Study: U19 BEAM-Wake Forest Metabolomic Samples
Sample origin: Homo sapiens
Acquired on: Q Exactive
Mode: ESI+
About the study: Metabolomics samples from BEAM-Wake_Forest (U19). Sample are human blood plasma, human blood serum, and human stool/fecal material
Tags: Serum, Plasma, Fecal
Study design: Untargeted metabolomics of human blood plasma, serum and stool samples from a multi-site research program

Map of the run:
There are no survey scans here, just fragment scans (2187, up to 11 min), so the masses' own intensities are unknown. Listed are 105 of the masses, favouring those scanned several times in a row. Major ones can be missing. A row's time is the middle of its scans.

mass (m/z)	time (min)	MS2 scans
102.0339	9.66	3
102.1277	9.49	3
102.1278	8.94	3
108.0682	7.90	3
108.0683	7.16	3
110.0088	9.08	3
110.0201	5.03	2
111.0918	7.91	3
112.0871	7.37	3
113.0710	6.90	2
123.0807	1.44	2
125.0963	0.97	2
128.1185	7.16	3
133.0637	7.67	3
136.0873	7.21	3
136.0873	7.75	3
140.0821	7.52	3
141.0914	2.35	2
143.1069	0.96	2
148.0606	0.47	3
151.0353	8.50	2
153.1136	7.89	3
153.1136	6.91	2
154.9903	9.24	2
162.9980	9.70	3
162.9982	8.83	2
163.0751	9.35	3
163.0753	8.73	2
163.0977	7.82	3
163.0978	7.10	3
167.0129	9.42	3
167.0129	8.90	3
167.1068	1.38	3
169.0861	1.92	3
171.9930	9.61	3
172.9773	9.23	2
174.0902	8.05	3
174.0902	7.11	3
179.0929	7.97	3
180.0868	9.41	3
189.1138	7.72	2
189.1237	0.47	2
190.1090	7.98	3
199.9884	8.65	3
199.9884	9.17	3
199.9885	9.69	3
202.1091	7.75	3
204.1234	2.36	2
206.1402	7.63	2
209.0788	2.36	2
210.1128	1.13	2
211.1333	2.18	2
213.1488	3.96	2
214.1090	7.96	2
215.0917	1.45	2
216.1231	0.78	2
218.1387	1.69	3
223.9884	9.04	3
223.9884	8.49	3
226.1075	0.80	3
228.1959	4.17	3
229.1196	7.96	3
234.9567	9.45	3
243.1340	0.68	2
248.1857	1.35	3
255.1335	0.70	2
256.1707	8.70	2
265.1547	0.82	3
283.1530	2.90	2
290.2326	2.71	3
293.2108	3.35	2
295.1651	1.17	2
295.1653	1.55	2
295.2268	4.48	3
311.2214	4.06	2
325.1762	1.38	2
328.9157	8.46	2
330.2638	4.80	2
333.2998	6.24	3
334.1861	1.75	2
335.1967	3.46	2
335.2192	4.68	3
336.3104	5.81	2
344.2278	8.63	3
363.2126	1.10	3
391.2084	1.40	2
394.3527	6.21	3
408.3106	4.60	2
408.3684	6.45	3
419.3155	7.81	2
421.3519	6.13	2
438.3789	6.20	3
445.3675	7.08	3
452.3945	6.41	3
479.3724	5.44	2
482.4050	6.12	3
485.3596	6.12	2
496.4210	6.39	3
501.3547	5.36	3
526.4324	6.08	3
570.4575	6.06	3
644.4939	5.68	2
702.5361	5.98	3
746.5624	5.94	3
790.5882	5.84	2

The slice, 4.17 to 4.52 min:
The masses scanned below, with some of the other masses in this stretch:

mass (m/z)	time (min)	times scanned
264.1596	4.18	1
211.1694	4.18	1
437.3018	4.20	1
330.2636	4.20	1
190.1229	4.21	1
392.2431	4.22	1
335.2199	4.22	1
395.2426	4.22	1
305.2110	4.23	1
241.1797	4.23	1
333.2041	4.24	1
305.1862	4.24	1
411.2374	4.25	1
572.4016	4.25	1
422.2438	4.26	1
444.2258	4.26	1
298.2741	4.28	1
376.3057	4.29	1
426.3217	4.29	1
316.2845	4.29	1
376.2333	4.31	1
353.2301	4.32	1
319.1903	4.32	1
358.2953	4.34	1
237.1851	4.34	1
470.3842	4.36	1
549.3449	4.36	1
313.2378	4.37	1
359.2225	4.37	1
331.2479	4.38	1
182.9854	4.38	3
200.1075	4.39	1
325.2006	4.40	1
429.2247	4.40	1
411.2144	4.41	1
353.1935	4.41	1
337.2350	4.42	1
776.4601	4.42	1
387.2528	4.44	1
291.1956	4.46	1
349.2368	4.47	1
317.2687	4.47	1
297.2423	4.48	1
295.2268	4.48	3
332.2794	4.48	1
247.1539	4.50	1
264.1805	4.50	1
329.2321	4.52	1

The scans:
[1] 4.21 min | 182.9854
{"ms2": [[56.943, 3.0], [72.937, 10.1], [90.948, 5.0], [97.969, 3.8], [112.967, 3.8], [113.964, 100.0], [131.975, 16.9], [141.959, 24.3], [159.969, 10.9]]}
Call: Likely inorganic or metal-containing ion. Estimated probability 0.80.

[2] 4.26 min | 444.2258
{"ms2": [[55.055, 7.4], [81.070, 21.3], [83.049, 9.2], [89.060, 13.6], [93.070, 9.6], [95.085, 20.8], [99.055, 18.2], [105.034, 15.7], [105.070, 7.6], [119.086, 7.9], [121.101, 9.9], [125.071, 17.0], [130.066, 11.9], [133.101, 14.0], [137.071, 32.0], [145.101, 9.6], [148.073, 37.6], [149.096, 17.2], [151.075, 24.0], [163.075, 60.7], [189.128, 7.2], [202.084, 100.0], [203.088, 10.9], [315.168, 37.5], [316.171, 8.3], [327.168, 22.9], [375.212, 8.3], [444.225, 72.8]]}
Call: Ion C25H31N3NaO3+, likely [M+Na]+ of C25H31N3O3; structure open. This ion alone may not settle the call. Estimated probability 0.84.

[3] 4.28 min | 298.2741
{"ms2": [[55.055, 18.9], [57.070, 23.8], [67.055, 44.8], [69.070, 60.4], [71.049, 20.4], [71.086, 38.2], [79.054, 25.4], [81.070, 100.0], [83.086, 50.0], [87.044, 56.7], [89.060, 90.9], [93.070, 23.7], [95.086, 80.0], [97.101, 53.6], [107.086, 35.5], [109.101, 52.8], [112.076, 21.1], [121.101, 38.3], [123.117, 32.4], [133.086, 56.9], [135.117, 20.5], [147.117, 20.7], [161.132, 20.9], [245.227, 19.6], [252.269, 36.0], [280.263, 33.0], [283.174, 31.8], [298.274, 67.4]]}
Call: Mass differences fit H2O to 280.263, CH2O2 to 252.269. Ion formula probably C18H36NO2+. May be an in-source fragment. Estimated probability 0.68.

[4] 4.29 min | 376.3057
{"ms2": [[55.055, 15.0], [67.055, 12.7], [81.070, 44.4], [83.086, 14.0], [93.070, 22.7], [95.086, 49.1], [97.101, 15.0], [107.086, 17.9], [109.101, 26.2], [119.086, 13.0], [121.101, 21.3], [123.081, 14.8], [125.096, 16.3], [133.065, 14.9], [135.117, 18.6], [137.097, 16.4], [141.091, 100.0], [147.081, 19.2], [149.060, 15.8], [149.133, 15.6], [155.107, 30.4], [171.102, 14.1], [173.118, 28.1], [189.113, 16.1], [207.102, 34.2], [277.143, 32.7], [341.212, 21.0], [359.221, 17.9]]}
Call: The ion is C20H42NO5+. Estimated probability 0.90.
Chance of each structure for C20H38O5 [M+NH4]+:
13,14-dihydro Prostaglandin F1-alpha, CCCCCC(O)CCC1C(O)CC(O)C1CCCCCCC(=O)O (32%)
CCCCCC(O)CCC1C(CCCCCCC(=O)O)CC(O)C1O (8%)
not listed (60%)

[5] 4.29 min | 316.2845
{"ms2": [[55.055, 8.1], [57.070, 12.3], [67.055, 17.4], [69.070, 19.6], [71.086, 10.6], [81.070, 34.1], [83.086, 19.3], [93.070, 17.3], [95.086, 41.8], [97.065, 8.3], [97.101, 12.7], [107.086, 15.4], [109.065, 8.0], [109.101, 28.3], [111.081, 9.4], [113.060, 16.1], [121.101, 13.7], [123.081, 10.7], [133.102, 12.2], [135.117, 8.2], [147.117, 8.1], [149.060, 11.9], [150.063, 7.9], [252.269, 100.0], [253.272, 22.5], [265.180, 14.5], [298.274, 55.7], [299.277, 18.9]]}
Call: The ion is C18H38NO3+. Estimated probability 0.98.

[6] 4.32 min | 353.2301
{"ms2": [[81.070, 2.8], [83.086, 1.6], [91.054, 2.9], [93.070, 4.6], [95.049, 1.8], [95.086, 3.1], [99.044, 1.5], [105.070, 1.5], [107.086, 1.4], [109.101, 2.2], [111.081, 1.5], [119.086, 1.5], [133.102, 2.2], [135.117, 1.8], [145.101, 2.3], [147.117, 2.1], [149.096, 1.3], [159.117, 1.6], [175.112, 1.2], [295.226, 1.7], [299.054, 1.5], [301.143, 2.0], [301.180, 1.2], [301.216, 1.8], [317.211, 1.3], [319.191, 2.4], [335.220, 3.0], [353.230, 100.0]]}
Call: Mass differences fit H2O to 335.220. A weak lead: FA 18:1;O3, C18H34O5, [M+Na]+. This scan alone may not settle the call. Estimated probability 0.55.

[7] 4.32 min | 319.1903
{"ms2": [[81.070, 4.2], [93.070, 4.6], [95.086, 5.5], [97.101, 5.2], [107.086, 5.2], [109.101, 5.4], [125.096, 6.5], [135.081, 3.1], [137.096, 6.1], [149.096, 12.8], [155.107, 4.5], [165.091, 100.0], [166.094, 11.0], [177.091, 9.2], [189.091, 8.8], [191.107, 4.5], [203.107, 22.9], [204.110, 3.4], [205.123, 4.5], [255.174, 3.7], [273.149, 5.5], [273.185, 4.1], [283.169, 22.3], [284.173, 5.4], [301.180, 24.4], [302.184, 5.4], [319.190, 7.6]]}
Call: The ion is C19H27O4+. Estimated probability 1.00.

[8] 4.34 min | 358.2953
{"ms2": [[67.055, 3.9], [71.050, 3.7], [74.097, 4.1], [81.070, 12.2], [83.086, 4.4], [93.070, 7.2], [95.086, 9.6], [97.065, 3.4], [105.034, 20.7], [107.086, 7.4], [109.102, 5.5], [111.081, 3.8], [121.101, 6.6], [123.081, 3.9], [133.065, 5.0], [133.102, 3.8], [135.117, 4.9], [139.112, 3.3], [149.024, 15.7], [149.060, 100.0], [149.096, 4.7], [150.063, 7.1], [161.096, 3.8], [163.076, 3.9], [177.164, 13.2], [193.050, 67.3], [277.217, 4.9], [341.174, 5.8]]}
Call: The ion is C20H40NO4+. This ion alone may not settle the call. Estimated probability 0.91.

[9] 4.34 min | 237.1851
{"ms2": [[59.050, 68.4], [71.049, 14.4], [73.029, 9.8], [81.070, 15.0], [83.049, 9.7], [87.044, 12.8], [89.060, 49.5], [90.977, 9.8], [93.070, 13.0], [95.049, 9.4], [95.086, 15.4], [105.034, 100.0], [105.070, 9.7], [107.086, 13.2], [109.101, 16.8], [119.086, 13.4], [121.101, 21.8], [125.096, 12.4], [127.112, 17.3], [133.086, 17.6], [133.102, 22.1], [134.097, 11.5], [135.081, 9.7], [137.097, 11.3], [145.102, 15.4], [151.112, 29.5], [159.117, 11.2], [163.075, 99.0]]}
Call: Ion C15H25O2+, likely [M+H]+ of C15H24O2; structure open. Estimated probability 0.93.

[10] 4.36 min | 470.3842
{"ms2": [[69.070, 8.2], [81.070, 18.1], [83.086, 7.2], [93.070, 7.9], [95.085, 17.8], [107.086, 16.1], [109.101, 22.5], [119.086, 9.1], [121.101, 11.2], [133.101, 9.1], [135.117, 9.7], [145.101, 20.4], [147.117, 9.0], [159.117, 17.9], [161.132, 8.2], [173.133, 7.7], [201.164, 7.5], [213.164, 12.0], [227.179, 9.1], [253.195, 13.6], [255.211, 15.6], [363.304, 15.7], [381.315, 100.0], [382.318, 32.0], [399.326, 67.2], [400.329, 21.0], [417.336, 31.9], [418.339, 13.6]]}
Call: Ion C27H52NO5+, likely [M+NH4]+ of C27H48O5; structure open. Estimated probability 0.99.
Chance of each structure for C27H48O5 [M+NH4]+:
5beta-Bufol, CC(CCCC(C)(O)CO)C1CCC2C3C(O)CC4CC(O)CCC4(C)C3CC(O)C12C (14%)
5b-Cholestane-3a,7a,12a,24,25-pentol, CC(CCC(O)C(C)(C)O)C1CCC2C3C(O)CC4CC(O)CCC4(C)C3CC(O)C12C (8%)
5b-Cholestane-3a,7a,12a,23R,25-pentol, CC(CC(O)CC(C)(C)O)C1CCC2C3C(O)CC4CC(O)CCC4(C)C3CC(O)C12C (5%)
5beta-cholestane-3alpha,7alpha,12alpha,24,26-pentol, CC(CO)C(O)CCC(C)C1CCC2C3C(O)CC4CC(O)CCC4(C)C3CC(O)C12C (4%)
not listed (69%)

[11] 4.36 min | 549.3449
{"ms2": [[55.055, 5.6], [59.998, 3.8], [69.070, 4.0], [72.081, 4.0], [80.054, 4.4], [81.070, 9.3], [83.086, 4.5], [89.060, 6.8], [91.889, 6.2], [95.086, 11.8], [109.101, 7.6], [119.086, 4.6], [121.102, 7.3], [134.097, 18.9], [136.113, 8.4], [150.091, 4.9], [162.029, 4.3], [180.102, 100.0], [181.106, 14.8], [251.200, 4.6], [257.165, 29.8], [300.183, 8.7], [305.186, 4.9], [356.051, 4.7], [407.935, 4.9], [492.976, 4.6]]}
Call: Small ions: 136.113 C9H14N+, 134.097 C9H12N+, 109.101 C8H13+, 95.086 C7H11+, 81.070 C6H9+.

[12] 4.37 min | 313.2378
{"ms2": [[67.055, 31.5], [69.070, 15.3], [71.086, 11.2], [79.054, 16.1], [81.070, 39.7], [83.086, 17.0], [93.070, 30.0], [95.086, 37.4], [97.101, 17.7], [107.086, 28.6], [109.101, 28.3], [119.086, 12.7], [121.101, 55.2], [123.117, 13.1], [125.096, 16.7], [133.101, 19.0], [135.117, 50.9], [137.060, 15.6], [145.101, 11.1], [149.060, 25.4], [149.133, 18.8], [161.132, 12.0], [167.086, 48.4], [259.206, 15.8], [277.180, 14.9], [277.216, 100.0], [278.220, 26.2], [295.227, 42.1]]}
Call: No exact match. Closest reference: FA 18:2;O3 ([M+H-H2O]+ 311.2217), shifted by +2.0157 (+H2). Ion formula C18H33O4+. Treat the relationship as a lead only.

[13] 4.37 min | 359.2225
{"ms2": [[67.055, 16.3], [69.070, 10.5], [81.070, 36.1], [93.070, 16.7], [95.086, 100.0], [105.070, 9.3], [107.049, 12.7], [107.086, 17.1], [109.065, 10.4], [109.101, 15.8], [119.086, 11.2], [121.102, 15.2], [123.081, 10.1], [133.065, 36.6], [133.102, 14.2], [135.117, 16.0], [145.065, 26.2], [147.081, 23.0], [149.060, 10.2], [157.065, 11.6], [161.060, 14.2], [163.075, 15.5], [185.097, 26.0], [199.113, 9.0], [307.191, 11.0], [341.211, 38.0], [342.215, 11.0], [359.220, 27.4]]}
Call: Ion formula probably C22H31O4+. Estimated probability 0.83.

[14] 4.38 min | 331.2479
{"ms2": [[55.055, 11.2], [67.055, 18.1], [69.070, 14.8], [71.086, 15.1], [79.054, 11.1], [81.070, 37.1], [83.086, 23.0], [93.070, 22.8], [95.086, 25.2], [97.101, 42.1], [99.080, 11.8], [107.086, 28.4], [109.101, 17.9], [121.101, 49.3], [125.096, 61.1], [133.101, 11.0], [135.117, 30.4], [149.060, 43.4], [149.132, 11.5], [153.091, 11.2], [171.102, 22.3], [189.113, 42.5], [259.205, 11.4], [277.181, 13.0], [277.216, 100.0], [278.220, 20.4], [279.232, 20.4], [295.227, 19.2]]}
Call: Elutes with scan 6, and the two masses fit one molecule, C18H34O5, as [M+Na]+ there and [M+H]+ here. That would make the ion C18H35O5+.

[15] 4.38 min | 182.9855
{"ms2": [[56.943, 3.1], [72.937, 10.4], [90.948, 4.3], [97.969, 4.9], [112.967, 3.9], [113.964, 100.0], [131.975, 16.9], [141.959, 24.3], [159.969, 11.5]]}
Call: Likely inorganic or metal-containing ion. Estimated probability 0.80.

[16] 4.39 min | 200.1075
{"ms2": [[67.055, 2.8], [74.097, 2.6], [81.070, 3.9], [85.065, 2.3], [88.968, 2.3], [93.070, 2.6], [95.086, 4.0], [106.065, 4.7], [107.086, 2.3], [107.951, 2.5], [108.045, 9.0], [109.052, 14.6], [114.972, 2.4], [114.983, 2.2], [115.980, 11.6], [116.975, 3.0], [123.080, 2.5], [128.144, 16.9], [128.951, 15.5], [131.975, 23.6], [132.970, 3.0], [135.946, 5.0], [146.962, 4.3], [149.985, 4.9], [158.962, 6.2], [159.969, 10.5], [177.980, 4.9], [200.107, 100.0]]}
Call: Ion formula probably C13H14NO+. This spectrum alone may not be enough to confirm it.

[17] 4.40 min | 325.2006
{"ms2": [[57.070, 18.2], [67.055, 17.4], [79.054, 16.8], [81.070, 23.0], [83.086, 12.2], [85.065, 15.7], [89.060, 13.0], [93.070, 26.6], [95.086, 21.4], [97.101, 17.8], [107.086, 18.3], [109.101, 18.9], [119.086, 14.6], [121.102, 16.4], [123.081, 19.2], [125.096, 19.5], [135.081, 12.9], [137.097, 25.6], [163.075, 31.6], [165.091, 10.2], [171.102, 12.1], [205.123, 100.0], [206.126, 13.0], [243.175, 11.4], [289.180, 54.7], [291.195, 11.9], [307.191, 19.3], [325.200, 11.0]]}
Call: The ion is C18H29O5+. Estimated probability 0.94.

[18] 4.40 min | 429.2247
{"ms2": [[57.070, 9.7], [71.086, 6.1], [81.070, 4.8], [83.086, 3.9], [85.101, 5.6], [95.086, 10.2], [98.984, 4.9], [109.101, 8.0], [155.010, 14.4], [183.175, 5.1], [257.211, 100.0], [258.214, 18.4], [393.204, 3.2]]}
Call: A weak lead: LPG 12:0, C18H37O9P, [M+H]+. Estimated probability 0.66.

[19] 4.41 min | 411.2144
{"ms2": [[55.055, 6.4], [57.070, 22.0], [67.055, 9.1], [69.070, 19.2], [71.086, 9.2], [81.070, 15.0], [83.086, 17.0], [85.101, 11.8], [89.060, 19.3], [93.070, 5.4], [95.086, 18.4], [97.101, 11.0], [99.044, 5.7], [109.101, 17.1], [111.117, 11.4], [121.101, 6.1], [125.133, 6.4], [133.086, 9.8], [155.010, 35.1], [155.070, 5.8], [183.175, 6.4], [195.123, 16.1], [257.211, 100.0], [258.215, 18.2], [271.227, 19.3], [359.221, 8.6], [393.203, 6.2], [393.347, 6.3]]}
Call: A weak lead: LPG 12:0, C18H37O9P, [M+H-H2O]+. This ion alone may not settle the call. Estimated probability 0.55.

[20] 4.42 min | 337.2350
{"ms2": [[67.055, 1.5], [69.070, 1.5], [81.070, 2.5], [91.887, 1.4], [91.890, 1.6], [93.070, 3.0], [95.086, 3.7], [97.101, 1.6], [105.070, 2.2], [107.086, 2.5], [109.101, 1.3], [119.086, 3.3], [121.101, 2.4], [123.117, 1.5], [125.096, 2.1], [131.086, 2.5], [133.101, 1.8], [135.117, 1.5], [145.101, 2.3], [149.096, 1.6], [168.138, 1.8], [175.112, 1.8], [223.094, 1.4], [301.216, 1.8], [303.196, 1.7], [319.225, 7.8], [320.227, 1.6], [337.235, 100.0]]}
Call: Mass differences fit H2O to 319.225. Ion C18H34NaO4+, likely [M+Na]+ of C18H34O4; structure open. This ion alone may not settle the call. Estimated probability 0.86.

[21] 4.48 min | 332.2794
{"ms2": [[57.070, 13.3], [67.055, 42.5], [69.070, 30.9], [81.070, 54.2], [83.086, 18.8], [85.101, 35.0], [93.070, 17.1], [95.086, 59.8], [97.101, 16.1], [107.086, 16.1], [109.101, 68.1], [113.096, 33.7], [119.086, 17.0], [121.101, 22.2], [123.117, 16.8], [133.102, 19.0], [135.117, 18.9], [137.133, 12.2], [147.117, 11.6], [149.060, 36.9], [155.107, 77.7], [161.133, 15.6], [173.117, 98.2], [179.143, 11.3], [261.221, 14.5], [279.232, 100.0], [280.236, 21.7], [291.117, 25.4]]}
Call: Appears at about the same time as scan 20, and the two masses fit one molecule, C18H34O4, as [M+Na]+ there and [M+NH4]+ here. A weak lead: FA 18:1;O2, C18H34O4, [M+NH4]+. Estimated probability 0.50.

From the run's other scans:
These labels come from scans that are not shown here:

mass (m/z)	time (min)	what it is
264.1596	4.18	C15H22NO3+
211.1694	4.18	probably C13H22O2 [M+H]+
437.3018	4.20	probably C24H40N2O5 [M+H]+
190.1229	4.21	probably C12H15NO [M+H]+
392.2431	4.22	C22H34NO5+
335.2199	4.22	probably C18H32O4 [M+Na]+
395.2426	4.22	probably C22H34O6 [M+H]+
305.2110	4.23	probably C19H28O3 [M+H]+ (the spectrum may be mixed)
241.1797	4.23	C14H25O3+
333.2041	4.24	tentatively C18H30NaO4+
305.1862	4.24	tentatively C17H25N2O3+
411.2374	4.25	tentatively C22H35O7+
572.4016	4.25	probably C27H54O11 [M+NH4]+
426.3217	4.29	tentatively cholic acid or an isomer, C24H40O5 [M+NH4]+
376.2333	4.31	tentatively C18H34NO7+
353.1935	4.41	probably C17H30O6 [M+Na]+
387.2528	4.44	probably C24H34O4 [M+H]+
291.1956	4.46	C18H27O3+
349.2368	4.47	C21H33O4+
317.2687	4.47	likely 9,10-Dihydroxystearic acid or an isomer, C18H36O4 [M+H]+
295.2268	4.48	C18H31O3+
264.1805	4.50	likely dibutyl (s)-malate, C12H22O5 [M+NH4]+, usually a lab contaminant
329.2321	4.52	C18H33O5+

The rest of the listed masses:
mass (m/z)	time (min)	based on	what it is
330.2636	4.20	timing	probably [M+NH4]+ of the molecule that gives 335.2199 (C18H32O4)
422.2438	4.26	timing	probably [M+H]+ of the molecule that gives 444.2258 (C25H31N3O3)
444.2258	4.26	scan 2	probably C25H31N3O3 [M+Na]+
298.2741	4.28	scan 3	tentatively C18H36NO2+
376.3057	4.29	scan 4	C20H42NO5+
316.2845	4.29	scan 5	C18H38NO3+
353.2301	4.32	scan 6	tentatively FA 18:1;O3, C18H34O5 [M+Na]+
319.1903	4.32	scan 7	C19H27O4+
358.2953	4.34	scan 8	probably C20H40NO4+
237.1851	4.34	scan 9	probably C15H24O2 [M+H]+
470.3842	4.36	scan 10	probably C27H48O5 [M+NH4]+
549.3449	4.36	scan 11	not assigned
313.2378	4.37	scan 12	C18H33O4+
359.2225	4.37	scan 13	tentatively C22H31O4+
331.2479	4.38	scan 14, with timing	probably [M+H]+ of the molecule that gives 353.2301 (tentatively FA 18:1;O3)
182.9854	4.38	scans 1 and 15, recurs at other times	probably an inorganic or metal-containing ion (perhaps background, or a peak's tail)
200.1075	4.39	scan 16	tentatively C13H14NO+
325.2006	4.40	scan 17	C18H29O5+
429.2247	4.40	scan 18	tentatively LPG 12:0, C18H37O9P [M+H]+
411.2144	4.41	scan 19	tentatively LPG 12:0, C18H37O9P [M+H-H2O]+
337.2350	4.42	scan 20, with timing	probably [M+Na]+ of the molecule that gives 332.2794 (tentatively FA 18:1;O2)
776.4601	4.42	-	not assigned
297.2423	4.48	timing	probably [M+H-H2O]+ of the molecule that gives 332.2794 (tentatively FA 18:1;O2)
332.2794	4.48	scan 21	tentatively FA 18:1;O2, C18H34O4 [M+NH4]+
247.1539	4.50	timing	probably [M+H]+ of the molecule that gives 264.1805 (likely dibutyl (s)-malate), usually a lab contaminant

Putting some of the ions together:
- At 4.22 min, 2 masses probably come from one molecule, C18H32O4: 335.2199 [M+Na]+ and 330.2636 [M+NH4]+.
- At 4.26 min, 2 masses probably come from one molecule, C25H31N3O3: 444.2258 [M+Na]+ and 422.2438 [M+H]+.
- At 4.32 min, 2 masses probably come from one molecule, tentatively FA 18:1;O3 (C18H34O5): 353.2301 [M+Na]+ and 331.2479 [M+H]+.
- At 4.48 min, 3 masses probably come from one molecule, tentatively FA 18:1;O2 (C18H34O4): 332.2794 [M+NH4]+, 337.2350 [M+Na]+ and 297.2423 [M+H-H2O]+.
- At 4.50 min, 2 masses probably come from one molecule, likely dibutyl (s)-malate (C12H22O5), usually a lab contaminant: 264.1805 [M+NH4]+ and 247.1539 [M+H]+.